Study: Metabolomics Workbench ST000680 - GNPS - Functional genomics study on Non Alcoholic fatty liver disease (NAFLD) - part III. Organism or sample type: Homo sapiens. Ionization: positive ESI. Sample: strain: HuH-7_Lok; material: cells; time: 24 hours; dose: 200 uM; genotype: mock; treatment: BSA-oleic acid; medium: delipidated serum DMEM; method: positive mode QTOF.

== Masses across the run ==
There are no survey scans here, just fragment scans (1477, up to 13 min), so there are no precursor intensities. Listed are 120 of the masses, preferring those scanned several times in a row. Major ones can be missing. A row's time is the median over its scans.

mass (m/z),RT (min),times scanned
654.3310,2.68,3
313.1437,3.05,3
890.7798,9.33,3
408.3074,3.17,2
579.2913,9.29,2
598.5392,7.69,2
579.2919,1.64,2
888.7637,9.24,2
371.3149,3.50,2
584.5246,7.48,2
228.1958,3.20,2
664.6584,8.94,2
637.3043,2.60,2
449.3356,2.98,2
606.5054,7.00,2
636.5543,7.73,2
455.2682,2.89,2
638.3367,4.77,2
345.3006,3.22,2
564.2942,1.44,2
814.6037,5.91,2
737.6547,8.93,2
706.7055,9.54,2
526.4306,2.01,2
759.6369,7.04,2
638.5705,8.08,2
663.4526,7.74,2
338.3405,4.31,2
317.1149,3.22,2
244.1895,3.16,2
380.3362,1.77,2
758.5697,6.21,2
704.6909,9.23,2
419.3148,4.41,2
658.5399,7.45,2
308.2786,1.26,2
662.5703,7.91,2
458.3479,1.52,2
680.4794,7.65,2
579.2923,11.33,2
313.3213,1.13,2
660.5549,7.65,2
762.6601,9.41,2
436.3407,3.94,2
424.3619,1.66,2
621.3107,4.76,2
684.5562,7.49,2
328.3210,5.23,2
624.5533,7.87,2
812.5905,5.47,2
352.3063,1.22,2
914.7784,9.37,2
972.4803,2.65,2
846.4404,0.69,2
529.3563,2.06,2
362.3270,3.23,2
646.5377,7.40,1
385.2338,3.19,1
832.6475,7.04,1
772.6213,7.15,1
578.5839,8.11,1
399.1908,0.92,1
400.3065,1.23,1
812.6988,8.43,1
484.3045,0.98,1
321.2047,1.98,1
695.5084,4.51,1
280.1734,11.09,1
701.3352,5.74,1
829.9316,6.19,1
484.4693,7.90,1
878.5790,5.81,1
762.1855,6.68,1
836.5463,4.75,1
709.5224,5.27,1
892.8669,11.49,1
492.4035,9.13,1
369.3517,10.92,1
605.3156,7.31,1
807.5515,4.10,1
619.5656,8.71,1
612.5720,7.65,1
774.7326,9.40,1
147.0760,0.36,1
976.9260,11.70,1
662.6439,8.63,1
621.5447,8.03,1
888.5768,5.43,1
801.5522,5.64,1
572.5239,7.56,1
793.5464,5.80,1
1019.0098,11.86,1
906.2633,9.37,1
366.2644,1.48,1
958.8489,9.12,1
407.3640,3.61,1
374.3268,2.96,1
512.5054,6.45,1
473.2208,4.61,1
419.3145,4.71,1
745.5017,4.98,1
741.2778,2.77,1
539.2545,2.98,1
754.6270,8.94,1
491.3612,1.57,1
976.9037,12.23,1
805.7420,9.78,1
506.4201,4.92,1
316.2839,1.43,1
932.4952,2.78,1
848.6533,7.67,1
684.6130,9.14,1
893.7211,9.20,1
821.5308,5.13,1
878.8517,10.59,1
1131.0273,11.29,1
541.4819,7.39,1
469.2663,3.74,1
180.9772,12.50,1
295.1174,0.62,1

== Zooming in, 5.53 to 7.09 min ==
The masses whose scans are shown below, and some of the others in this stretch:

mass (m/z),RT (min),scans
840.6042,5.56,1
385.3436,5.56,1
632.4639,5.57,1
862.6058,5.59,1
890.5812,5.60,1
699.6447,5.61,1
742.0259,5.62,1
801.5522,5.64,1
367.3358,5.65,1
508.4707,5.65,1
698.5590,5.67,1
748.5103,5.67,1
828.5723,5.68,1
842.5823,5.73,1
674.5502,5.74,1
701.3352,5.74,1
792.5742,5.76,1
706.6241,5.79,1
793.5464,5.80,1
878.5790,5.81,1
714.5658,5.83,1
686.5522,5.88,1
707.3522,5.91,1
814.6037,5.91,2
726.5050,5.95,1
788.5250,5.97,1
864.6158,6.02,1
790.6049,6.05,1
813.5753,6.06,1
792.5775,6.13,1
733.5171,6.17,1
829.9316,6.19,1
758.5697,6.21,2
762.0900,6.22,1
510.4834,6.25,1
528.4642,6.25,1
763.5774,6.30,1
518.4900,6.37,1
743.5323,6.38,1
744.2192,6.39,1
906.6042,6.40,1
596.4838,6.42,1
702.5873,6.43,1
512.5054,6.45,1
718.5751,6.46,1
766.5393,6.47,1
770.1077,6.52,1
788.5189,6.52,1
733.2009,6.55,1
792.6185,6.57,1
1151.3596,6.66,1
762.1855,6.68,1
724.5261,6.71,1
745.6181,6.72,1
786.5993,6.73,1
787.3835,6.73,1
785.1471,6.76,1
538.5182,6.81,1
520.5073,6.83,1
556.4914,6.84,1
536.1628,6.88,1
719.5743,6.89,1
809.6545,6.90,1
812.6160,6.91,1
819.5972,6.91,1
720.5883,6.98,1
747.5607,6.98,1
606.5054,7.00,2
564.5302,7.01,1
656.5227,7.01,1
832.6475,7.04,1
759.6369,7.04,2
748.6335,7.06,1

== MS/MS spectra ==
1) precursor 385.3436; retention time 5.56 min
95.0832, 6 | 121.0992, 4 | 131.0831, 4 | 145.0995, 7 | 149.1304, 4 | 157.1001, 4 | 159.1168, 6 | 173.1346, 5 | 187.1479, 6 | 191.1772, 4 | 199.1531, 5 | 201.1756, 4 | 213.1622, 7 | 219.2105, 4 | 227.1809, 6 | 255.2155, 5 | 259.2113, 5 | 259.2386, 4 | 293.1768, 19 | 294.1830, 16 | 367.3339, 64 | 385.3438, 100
Ion formula C27H45O+; adduct and structure open. Likely class: Steroids and steroid derivatives. This scan alone may not settle the call.

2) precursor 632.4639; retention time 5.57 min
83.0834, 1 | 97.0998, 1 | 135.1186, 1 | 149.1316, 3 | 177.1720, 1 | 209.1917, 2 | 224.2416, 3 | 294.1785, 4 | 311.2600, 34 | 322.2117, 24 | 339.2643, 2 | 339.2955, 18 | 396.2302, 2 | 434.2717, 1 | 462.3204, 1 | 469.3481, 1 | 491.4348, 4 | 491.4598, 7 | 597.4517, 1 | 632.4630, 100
Assigned product ions: 491.4598 C29H64O3P+, 339.2643 C17H40O4P+, 149.1316 C11H17+. Ion formula C34H67NO7P+; adduct and structure open. Likely class: Glycerophospholipids.

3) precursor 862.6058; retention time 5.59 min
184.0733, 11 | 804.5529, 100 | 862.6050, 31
Tentative composition C46H86NO13+. What was isolated is the M+2 isotope of that ion.

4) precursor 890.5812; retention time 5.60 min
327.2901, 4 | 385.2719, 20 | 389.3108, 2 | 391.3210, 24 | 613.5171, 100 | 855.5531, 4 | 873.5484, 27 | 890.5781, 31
Tentative composition C46H85NO13P+. This scan alone may not settle the call.

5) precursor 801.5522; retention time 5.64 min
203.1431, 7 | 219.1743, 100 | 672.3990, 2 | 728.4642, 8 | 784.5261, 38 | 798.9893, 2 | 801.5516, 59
[M+NH4]+ of C48H69N3O6; best candidate, uncertain: Irganox 3114, CC(C)(C)c1cc(Cn2c(=O)n(Cc3cc(C(C)(C)C)c(O)c(C(C)(C)C)c3)c(=O)n(Cc3cc(C(C)(C)C)c(O)c(C(C)(C)C)c3)c2=O)cc(C(C)(C)C)c1O. Likely class: Benzene and substituted derivatives.
Structure candidates for C48H69N3O6 [M+NH4]+, most likely first: Irganox 3114, CC(C)(C)c1cc(Cn2c(=O)n(Cc3cc(C(C)(C)C)c(O)c(C(C)(C)C)c3)c(=O)n(Cc3cc(C(C)(C)C)c(O)c(C(C)(C)C)c3)c2=O)cc(C(C)(C)C)c1O (0.66) | other (0.34)

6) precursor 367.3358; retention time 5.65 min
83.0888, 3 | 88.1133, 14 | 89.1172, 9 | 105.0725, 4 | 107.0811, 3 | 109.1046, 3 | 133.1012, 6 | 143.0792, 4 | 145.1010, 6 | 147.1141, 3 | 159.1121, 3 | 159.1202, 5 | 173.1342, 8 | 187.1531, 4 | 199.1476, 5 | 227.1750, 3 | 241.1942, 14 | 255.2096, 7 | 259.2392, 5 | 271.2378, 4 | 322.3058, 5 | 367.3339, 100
Peaks explained: 255.2096 C19H27+, 241.1942 C18H25+, 133.1012 C10H13+. Ion formula C27H43+; adduct and structure open.

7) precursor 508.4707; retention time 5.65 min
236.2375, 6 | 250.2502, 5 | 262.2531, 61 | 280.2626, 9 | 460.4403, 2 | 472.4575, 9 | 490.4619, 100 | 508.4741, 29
Assigned ions: 490.4619 C32H60NO2+, 280.2626 C18H34NO+, 262.2531 C18H32N+, 236.2375 C16H30N+. Tentatively the lipid Cer 32:2;O2 (C32H61NO3, [M+H]+).

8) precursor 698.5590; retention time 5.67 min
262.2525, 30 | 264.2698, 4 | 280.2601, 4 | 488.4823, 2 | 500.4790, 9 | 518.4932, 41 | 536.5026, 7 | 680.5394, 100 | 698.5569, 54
Ion formula C40H76NO8+; adduct and structure open.

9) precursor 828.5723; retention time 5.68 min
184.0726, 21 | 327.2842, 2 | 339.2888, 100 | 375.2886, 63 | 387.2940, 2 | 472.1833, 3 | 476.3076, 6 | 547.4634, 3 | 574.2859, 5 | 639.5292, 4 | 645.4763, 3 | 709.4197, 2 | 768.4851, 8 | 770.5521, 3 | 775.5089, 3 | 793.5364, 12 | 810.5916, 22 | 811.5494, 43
Tentatively the lipid PS 39:3 (C45H82NO10P, [M+H]+).

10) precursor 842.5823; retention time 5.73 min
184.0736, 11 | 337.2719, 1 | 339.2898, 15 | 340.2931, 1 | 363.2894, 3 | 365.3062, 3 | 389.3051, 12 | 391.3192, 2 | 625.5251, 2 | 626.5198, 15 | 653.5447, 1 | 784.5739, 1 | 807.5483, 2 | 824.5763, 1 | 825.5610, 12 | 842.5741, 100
Losses from the precursor: NH3 to 825.5610, H2O + NH3 to 807.5483.

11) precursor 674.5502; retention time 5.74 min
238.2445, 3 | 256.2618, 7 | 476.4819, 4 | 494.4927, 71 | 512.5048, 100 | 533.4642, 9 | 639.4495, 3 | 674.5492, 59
Candidate ion formulas, none certain: C38H77NO6P+ 0.44.

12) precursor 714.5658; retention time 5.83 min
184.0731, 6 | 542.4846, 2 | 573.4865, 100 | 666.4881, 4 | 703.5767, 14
Candidate ion formulas, none certain: C44H76NO6+ 0.16.

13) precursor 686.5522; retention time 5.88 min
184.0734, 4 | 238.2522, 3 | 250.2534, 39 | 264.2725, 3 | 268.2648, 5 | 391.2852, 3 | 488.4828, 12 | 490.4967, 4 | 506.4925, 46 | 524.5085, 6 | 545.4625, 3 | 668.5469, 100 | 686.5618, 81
Assigned ions: 668.5469 C39H74NO7+, 506.4925 C33H64NO2+, 488.4828 C33H62NO+, 250.2534 C17H32N+. Tentatively the lipid HexCer 33:1;O2 (C39H75NO8, [M+H]+).

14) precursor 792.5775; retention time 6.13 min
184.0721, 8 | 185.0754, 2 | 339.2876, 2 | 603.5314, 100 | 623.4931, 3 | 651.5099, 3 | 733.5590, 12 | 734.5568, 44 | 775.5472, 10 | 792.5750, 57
phosphatidylglycerol (or its isomer BMP); PG 36:2; C42H79O10P; [M+NH4]+.

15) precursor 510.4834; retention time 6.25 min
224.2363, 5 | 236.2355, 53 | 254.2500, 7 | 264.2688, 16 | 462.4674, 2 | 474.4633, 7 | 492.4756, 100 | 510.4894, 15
Tentatively the lipid Cer 32:1;O2 (C32H63NO3, [M+H]+).

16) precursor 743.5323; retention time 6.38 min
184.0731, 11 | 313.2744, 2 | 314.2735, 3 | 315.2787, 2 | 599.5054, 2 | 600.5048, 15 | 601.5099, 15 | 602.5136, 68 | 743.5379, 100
Candidate ion formulas, none certain: C40H76N2O8P+ 0.09. Losses from the precursor: C2H8NO4P to 602.5136.

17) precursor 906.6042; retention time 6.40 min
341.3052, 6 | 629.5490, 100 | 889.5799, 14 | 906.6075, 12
Tentatively the lipid PI 38:3 (C47H85O13P, [M+NH4]+).

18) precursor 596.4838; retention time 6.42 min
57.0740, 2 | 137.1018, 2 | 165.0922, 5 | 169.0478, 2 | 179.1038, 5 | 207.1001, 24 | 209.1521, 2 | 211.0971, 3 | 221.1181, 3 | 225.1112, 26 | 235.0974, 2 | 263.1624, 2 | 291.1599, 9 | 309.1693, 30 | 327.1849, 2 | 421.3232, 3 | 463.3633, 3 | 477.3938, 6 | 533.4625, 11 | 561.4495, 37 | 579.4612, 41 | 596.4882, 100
Tentative composition C35H66NO6+.

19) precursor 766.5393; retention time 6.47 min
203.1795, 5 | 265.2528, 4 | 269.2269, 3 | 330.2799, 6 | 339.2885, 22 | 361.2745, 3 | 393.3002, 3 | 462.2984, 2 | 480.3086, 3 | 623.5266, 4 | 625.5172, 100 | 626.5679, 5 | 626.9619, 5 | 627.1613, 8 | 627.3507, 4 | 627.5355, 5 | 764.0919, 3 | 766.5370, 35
Lipid: PE 38:5 (C43H76NO8P, [M+H]+).

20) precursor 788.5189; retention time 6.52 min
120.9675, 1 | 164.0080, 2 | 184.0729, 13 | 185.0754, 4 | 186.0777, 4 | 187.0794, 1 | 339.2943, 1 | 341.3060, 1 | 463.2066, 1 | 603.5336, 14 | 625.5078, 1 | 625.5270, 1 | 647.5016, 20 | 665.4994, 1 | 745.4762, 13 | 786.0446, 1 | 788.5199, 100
Elutes with scan 19, and together they fit one molecule, C43H76NO8P, as [M+H]+ there and [M+Na]+ here. The ion is then C43H76NNaO8P+.

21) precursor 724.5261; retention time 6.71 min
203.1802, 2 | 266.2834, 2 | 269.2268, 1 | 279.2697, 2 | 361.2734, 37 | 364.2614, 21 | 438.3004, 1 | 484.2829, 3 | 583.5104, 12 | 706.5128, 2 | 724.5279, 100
Assigned product ions: 706.5128 C41H73NO6P+, 583.5104 C39H67O3+, 484.2829 C25H43NO6P+, 361.2734 C23H37O3+, 266.2834 C18H36N+, 203.1802 C15H23+. Tentatively the lipid PE O-36:5 (C41H74NO7P, [M+H]+).

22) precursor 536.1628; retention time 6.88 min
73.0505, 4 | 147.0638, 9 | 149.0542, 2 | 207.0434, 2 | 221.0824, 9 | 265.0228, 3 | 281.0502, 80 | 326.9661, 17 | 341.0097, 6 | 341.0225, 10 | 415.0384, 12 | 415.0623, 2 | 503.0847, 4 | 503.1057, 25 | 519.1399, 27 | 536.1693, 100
Likely siloxane background ion.

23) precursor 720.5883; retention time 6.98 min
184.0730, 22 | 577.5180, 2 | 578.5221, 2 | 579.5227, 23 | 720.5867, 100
Ion C40H83NO7P+, likely [M+H]+ of C40H82NO7P; structure open. Likely class: Glycerophospholipids.

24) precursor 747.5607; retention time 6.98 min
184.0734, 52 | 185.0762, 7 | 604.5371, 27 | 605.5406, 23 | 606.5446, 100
Candidate ion formulas, none certain: C40H80N2O8P+ 0.09. Losses from the precursor: C2H8NO4P to 606.5446.

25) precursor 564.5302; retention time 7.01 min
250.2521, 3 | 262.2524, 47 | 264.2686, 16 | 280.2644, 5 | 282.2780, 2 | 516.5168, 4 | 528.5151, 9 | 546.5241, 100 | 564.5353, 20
Tentatively the lipid Cer 36:2;O2 (C36H69NO3, [M+H]+).

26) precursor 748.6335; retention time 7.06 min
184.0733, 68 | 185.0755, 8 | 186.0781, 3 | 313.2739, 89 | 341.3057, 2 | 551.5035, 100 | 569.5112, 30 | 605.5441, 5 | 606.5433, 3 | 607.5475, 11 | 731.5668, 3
Candidate ion formulas, none certain: C41H87N3O6P+ 0.12.

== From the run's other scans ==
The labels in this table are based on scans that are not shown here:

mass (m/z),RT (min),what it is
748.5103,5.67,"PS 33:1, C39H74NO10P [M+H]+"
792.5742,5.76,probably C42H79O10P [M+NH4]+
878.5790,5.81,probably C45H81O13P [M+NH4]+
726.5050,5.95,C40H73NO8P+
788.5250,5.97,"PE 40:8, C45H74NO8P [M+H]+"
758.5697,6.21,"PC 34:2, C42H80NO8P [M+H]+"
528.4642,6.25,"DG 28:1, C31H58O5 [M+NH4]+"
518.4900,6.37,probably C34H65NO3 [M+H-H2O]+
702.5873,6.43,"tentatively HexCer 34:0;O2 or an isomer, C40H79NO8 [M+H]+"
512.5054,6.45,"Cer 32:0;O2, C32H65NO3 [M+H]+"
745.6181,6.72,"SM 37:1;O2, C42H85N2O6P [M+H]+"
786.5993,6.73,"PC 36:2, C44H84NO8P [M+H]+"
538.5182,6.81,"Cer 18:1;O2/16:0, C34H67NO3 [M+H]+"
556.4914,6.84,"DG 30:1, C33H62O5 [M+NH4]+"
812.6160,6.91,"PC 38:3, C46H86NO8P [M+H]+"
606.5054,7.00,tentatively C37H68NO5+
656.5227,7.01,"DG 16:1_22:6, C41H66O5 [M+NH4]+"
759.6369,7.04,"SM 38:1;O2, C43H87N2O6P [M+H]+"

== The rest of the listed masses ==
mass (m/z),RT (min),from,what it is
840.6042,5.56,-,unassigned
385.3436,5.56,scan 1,probably C27H45O+
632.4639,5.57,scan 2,C34H67NO7P+
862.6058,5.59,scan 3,perhaps an isotope peak of C46H86NO13+
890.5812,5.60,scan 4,tentatively C46H85NO13P+
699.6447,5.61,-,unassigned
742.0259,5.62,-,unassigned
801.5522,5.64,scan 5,"tentatively Irganox 3114, C48H69N3O6 [M+NH4]+, usually a lab contaminant"
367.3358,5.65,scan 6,probably C27H43+
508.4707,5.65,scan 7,"tentatively Cer 32:2;O2, C32H61NO3 [M+H]+"
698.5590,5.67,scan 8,probably C40H76NO8+
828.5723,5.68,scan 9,"tentatively PS 39:3, C45H82NO10P [M+H]+"
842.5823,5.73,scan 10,unassigned
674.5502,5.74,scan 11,unassigned
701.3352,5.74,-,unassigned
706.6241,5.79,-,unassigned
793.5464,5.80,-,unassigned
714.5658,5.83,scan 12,unassigned
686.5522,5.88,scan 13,"tentatively HexCer 33:1;O2, C39H75NO8 [M+H]+"
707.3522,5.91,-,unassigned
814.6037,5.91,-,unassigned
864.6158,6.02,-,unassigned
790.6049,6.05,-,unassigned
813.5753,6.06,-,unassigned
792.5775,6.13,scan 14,"PG 36:2 or its isomer BMP, C42H79O10P [M+NH4]+"
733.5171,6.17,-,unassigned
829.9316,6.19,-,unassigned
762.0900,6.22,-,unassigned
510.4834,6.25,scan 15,"tentatively Cer 32:1;O2, C32H63NO3 [M+H]+"
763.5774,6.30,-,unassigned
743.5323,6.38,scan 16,unassigned
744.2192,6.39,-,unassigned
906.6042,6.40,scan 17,"tentatively PI 38:3, C47H85O13P [M+NH4]+"
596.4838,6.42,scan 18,tentatively C35H66NO6+
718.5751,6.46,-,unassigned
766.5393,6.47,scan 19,"PE 38:5, C43H76NO8P [M+H]+"
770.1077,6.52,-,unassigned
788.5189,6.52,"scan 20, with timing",probably [M+Na]+ of the molecule that gives 766.5393 (PE 38:5)
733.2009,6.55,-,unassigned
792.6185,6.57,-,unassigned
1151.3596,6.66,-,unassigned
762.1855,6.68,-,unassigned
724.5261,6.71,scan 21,"tentatively PE O-36:5, C41H74NO7P [M+H]+"
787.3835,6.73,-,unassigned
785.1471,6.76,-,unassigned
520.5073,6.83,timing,probably [M+H-H2O]+ of the molecule that gives 538.5182 (Cer 18:1;O2/16:0)
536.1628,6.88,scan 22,probably a siloxane background ion
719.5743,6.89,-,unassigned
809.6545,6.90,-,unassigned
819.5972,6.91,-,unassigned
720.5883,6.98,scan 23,probably C40H82NO7P [M+H]+
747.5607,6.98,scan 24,unassigned
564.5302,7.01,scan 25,"tentatively Cer 36:2;O2, C36H69NO3 [M+H]+"
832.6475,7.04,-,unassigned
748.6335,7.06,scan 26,unassigned

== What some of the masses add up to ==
- At 6.47 min, 2 masses probably come from one molecule, PE 38:5 (C43H76NO8P): 766.5393 [M+H]+ and 788.5189 [M+Na]+.
- At 6.81 min, 2 masses probably come from one molecule, Cer 18:1;O2/16:0 (C34H67NO3): 538.5182 [M+H]+ and 520.5073 [M+H-H2O]+.